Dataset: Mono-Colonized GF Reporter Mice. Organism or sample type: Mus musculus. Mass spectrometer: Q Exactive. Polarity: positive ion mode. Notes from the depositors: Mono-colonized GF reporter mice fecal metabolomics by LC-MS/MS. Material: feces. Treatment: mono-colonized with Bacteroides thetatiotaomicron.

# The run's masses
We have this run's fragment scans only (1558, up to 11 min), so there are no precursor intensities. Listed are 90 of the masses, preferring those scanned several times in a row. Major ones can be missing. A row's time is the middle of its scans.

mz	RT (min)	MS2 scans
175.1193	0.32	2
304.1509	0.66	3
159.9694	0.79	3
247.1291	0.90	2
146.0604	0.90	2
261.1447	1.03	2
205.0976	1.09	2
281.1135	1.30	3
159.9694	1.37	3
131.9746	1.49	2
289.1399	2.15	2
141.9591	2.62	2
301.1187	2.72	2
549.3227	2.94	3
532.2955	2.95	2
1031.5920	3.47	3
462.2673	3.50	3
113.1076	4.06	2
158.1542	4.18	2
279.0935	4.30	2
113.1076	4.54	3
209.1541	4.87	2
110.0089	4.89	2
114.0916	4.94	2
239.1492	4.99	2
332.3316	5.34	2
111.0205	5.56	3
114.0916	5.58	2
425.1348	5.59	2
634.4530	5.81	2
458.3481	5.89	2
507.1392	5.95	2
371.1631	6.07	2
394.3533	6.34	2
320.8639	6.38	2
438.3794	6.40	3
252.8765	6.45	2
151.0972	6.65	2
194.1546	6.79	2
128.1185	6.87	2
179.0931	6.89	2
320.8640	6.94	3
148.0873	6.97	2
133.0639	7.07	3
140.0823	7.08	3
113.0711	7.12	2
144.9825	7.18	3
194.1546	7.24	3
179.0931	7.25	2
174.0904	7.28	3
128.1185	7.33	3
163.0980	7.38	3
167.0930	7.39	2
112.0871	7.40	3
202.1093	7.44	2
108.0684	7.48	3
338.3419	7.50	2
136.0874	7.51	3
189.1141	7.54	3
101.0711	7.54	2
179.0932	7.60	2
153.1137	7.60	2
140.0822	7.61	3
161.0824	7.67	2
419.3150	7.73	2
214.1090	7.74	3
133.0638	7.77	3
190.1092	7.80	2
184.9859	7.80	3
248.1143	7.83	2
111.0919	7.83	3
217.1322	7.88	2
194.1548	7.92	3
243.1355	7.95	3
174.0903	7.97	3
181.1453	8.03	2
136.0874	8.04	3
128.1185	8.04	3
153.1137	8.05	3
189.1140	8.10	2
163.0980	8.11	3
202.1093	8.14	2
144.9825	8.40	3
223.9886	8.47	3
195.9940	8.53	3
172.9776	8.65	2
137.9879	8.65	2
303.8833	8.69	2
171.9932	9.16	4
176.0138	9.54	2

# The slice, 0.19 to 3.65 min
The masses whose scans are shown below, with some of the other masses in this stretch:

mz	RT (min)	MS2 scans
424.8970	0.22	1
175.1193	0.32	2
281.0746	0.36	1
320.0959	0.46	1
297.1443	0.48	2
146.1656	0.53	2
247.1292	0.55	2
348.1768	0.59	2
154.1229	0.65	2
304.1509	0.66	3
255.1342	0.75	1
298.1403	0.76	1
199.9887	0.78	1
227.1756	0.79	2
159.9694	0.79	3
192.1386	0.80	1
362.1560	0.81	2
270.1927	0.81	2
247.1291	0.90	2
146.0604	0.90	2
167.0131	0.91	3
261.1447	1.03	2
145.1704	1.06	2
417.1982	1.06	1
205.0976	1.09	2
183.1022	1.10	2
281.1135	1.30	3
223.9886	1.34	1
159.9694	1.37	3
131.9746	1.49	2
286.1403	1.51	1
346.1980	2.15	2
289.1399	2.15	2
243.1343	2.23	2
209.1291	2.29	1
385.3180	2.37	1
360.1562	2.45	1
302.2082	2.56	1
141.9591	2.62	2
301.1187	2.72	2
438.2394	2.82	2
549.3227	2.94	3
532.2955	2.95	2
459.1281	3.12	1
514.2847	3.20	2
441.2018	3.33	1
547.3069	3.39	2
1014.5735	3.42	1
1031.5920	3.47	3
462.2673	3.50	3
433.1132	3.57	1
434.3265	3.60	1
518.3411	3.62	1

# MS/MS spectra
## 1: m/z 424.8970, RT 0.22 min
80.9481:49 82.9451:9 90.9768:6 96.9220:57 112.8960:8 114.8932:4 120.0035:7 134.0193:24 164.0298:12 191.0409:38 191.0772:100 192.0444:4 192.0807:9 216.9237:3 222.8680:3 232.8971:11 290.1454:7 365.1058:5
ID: Reads as inorganic or metal-containing ion. A better scan would help confirm this.

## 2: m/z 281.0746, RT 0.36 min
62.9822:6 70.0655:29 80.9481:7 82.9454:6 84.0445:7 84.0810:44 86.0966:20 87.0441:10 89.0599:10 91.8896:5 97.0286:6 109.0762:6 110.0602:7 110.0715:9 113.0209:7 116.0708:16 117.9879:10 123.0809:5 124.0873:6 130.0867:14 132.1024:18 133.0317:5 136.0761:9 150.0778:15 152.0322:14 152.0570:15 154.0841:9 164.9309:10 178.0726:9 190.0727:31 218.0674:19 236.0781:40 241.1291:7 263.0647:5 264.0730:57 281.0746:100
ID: Neutral losses: C5H7NO3 to 152.0322. Tentative composition C10H14N2NaO6+. Another ion of the same compound would help confirm this.

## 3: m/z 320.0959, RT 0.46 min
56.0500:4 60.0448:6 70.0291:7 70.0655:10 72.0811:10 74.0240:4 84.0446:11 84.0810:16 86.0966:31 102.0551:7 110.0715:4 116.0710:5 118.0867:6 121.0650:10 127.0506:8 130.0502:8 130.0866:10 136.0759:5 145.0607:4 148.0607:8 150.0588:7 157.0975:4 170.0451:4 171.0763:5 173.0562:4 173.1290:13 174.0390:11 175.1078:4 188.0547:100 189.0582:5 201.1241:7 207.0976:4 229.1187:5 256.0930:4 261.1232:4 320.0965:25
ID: Neutral losses: C5H8O4 to 188.0547, C6H10O4 to 174.0390. Small ions: 130.0866 C6H12NO2+, 86.0966 C5H12N+, 84.0810 C5H10N+, 84.0446 C4H6NO+, 72.0811 C4H10N+. Often a marker: 86.0966 (leucine or isoleucine immonium), 84.0810 (lysine or pipecolate immonium); isomers are possible. No confident formula. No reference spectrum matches.

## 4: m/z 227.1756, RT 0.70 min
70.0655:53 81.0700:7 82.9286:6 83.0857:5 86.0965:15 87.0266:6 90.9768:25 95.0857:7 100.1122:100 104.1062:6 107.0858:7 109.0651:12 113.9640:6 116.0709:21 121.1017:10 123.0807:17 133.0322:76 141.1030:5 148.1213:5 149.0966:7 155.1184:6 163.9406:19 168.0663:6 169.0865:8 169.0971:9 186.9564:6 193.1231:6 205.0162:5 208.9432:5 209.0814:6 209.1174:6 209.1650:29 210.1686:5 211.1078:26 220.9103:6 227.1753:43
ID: Neutral losses: H2O to 209.1650. Tentative composition C12H23N2O2+.

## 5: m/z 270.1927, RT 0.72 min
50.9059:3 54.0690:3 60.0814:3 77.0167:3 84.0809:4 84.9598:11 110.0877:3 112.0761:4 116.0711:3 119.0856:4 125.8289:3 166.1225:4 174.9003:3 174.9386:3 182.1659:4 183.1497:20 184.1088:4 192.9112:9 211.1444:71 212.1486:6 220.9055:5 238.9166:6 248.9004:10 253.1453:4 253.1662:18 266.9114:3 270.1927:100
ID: Neutral losses: NH3 to 253.1662. Ion C12H24N5O2+, likely [M+H]+ of C12H23N5O2; structure open. A better scan would help confirm this.
Candidates for C12H23N5O2 [M+H]+, with the chance of each: cyclo(L-Leu-Arg), CC(C)CC1NC(=O)C(CCCNC(=N)N)NC1=O 21% | CCC(C)C1NC(=O)C(CCCNC(=N)N)NC1=O (in silico) 3% | not listed 76%

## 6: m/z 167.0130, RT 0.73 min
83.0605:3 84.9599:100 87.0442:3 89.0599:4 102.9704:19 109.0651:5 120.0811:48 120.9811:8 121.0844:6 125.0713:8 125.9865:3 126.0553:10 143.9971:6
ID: Probably not a sample metabolite as such: calcium adduct ion, CaC5H7N2O2+.

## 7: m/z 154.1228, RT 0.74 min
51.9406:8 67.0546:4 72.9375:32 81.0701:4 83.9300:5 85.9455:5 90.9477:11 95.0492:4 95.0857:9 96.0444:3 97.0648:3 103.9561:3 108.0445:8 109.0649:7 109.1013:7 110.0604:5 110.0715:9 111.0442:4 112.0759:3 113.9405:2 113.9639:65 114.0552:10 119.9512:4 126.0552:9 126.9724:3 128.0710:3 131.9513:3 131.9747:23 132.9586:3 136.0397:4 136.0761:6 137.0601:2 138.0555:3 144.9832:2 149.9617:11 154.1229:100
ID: Neutral losses: CH3NO to 109.1013, C2H7N to 109.0649. Tentative composition C9H16NO+. A better scan would help confirm this. Some main peaks are unassigned, so the spectrum may be mixed.

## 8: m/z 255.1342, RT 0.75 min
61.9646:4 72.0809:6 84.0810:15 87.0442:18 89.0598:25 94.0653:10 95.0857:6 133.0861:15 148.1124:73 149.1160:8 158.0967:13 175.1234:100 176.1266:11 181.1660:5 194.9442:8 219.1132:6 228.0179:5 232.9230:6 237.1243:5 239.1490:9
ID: Tentatively pyrraline, NC(CCCCn1c(C=O)ccc1CO)C(=O)O (C12H18N2O4, [M+H]+). Likely class: Carboxylic acids and derivatives.
Candidates for C12H18N2O4 [M+H]+, with the chance of each: pyrraline, NC(CCCCn1c(C=O)ccc1CO)C(=O)O 55% | not listed 45%

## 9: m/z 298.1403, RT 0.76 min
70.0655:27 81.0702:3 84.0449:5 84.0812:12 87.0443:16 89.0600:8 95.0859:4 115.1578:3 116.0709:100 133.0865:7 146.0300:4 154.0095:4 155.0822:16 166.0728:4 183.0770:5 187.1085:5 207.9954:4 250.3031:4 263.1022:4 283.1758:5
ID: Ion C13H20N3O5+, likely [M+H]+ of C13H19N3O5; structure open.
Candidates for C13H19N3O5 [M+H]+, with the chance of each: CC(NC(=O)C1CCC(=O)N1)C(=O)N1CCCC1C(=O)O (in silico) 22% | not listed 78%

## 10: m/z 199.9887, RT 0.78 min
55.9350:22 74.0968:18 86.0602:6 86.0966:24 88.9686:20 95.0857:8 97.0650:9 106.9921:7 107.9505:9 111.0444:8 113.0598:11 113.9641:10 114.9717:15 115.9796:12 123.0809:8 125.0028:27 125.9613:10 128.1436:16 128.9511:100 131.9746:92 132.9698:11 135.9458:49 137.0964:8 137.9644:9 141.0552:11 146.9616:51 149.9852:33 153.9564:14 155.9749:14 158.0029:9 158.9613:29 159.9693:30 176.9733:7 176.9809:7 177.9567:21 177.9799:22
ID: Reads as inorganic or metal-containing ion.

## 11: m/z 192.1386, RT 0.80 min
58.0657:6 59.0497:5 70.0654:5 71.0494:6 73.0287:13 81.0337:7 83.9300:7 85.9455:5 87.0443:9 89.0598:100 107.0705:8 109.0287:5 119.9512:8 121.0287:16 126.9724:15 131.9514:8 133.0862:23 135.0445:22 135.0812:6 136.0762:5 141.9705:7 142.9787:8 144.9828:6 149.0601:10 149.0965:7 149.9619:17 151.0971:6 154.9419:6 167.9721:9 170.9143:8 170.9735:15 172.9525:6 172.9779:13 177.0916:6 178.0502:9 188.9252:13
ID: Tentative composition C12H18NO+. A better scan would help confirm this. Some main peaks are unassigned, so the spectrum may be mixed.

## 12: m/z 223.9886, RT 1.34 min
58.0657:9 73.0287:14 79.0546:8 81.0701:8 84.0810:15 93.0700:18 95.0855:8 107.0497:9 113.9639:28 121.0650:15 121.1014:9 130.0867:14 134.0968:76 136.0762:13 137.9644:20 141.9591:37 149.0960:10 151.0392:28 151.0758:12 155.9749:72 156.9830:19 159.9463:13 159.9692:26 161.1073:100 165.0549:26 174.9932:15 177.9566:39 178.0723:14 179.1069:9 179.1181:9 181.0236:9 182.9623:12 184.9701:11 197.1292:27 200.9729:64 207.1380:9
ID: No confident formula. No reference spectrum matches.

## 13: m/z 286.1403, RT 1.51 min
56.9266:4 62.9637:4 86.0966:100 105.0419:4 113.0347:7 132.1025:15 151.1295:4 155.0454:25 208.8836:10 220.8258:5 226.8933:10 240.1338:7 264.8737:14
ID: Ion C12H20N3O5+, likely [M+H]+ of C12H19N3O5; structure open.
Candidates for C12H19N3O5 [M+H]+, with the chance of each: CC(C)CC(NC(=O)CCC1NC(=O)NC1=O)C(=O)O 35% | CCC(C)C(NC(=O)CCC1NC(=O)NC1=O)C(=O)O (in silico) 3% | not listed 62%

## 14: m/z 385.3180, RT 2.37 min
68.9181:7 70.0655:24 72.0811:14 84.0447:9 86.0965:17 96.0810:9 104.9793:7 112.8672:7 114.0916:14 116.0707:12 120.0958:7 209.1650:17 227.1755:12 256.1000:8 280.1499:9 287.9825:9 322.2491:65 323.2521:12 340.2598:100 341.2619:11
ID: Neutral losses: C2H7N to 340.2598. Small ions: 116.0707 C5H10NO2+, 114.0916 C6H12NO+, 86.0965 C5H12N+, 72.0811 C4H10N+, 70.0655 C4H8N+. Often a marker: 86.0965 (leucine or isoleucine immonium), 70.0655 (proline immonium); isomers are possible. Tentative formulas, best first: C20H41N4O3+, score 0.18. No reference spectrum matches.

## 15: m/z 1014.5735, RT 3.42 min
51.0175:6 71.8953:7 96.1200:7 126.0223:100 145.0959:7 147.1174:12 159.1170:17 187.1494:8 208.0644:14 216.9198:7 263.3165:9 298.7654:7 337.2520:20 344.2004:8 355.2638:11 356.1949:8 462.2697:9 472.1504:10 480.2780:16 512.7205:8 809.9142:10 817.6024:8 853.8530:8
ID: Small ions: 159.1170 C12H15+, 147.1174 C11H15+. No confident formula. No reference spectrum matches.

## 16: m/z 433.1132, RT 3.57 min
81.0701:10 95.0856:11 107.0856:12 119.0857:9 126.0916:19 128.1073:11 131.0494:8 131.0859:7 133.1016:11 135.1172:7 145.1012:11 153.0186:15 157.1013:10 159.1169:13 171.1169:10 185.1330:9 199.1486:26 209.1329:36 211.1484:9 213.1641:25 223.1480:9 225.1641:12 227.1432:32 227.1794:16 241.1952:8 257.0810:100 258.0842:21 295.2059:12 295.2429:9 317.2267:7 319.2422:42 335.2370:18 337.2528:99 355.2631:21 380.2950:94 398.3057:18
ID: Neutral losses: C6H8O6 to 257.0810. Ion formula C21H21O10+; adduct and structure open. Some main peaks are unassigned, so the spectrum may be mixed.

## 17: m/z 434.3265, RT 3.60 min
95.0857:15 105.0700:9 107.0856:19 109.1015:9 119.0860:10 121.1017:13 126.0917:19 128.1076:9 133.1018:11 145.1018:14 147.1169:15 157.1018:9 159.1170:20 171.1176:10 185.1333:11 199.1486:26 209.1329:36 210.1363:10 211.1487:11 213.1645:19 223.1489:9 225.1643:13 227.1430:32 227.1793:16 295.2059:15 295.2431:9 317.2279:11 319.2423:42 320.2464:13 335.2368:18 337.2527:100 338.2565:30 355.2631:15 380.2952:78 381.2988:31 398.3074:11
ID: Neutral losses: 3 H2O to 380.2952. Tentatively CC(CCC(=O)OCCN)C1CCC2C3C(O)CC4CC(O)CCC4(C)C3CC(O)C12C (C26H45NO5, [M+H-H2O]+). Likely class: Steroids and steroid derivatives.
Candidates for C26H45NO5 [M+H-H2O]+, with the chance of each: CC(CCC(=O)OCCN)C1CCC2C3C(O)CC4CC(O)CCC4(C)C3CC(O)C12C 68% | not listed 32%

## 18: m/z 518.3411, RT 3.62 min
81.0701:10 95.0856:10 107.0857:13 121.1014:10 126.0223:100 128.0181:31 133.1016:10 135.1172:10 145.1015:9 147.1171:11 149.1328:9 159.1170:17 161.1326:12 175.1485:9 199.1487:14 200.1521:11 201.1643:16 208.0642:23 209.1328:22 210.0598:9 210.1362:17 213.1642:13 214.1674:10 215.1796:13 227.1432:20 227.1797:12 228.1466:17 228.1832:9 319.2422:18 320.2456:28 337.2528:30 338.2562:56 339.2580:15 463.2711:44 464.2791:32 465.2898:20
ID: Small ions: 161.1326 C12H17+, 159.1170 C12H15+, 147.1171 C11H15+, 107.0857 C8H11+, 81.0701 C6H9+. No confident formula. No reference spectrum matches.

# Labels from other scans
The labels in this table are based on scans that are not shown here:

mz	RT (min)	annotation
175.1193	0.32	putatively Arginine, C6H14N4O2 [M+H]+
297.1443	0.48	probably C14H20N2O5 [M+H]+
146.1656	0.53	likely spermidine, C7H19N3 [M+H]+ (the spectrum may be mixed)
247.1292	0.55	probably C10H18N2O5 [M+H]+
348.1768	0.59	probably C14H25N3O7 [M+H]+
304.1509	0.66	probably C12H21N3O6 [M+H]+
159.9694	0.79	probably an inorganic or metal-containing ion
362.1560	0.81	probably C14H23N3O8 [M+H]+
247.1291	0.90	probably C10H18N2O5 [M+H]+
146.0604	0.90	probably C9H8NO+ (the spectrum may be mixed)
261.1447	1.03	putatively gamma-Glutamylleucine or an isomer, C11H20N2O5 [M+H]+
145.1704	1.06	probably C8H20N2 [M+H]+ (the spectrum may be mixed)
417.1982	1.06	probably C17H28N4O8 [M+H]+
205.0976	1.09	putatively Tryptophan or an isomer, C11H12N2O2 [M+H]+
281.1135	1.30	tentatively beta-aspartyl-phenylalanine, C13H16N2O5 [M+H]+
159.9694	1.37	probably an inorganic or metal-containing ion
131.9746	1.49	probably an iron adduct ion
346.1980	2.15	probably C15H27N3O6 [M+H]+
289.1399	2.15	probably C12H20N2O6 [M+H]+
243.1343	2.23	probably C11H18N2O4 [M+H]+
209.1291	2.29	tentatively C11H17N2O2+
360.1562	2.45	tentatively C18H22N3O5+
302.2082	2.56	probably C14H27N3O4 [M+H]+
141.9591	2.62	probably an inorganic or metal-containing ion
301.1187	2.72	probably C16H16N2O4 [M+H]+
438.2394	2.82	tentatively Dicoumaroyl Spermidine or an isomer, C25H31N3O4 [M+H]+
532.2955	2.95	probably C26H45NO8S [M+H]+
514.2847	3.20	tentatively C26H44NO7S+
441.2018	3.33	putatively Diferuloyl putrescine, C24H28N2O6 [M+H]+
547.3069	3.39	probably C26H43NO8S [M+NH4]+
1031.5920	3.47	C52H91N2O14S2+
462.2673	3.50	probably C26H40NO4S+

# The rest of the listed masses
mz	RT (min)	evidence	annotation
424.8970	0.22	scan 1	probably an inorganic or metal-containing ion
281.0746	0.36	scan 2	tentatively C10H14N2NaO6+
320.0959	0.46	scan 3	no label
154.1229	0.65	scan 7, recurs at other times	tentatively C9H16NO+ (the spectrum may be mixed) (perhaps background, or a peak's tail)
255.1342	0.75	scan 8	tentatively pyrraline, C12H18N2O4 [M+H]+
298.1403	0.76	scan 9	probably C13H19N3O5 [M+H]+
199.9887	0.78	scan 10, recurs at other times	probably an inorganic or metal-containing ion (perhaps background, or a peak's tail)
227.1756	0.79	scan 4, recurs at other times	tentatively C12H23N2O2+ (perhaps background, or a peak's tail)
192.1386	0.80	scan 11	tentatively C12H18NO+ (the spectrum may be mixed)
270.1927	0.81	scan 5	probably C12H23N5O2 [M+H]+
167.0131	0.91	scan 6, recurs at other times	probably a calcium adduct ion (perhaps background, or a peak's tail)
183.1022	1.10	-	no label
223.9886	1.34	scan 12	no label
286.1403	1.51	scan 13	probably C12H19N3O5 [M+H]+
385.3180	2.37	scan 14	no label
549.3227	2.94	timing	probably [M+NH4]+ of the molecule that gives 532.2955 (C26H45NO8S)
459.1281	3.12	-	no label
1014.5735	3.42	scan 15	no label
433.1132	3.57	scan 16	probably C21H21O10+ (the spectrum may be mixed)
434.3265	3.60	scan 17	tentatively CC(CCC(=O)OCCN)C1CCC2C3C(O)CC4CC(O)CCC4(C)C3CC(O)C12C, C26H45NO5 [M+H-H2O]+
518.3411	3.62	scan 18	no label

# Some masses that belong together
- At 2.95 min, 2 masses probably come from one molecule, C26H45NO8S: 532.2955 [M+H]+ and 549.3227 [M+NH4]+.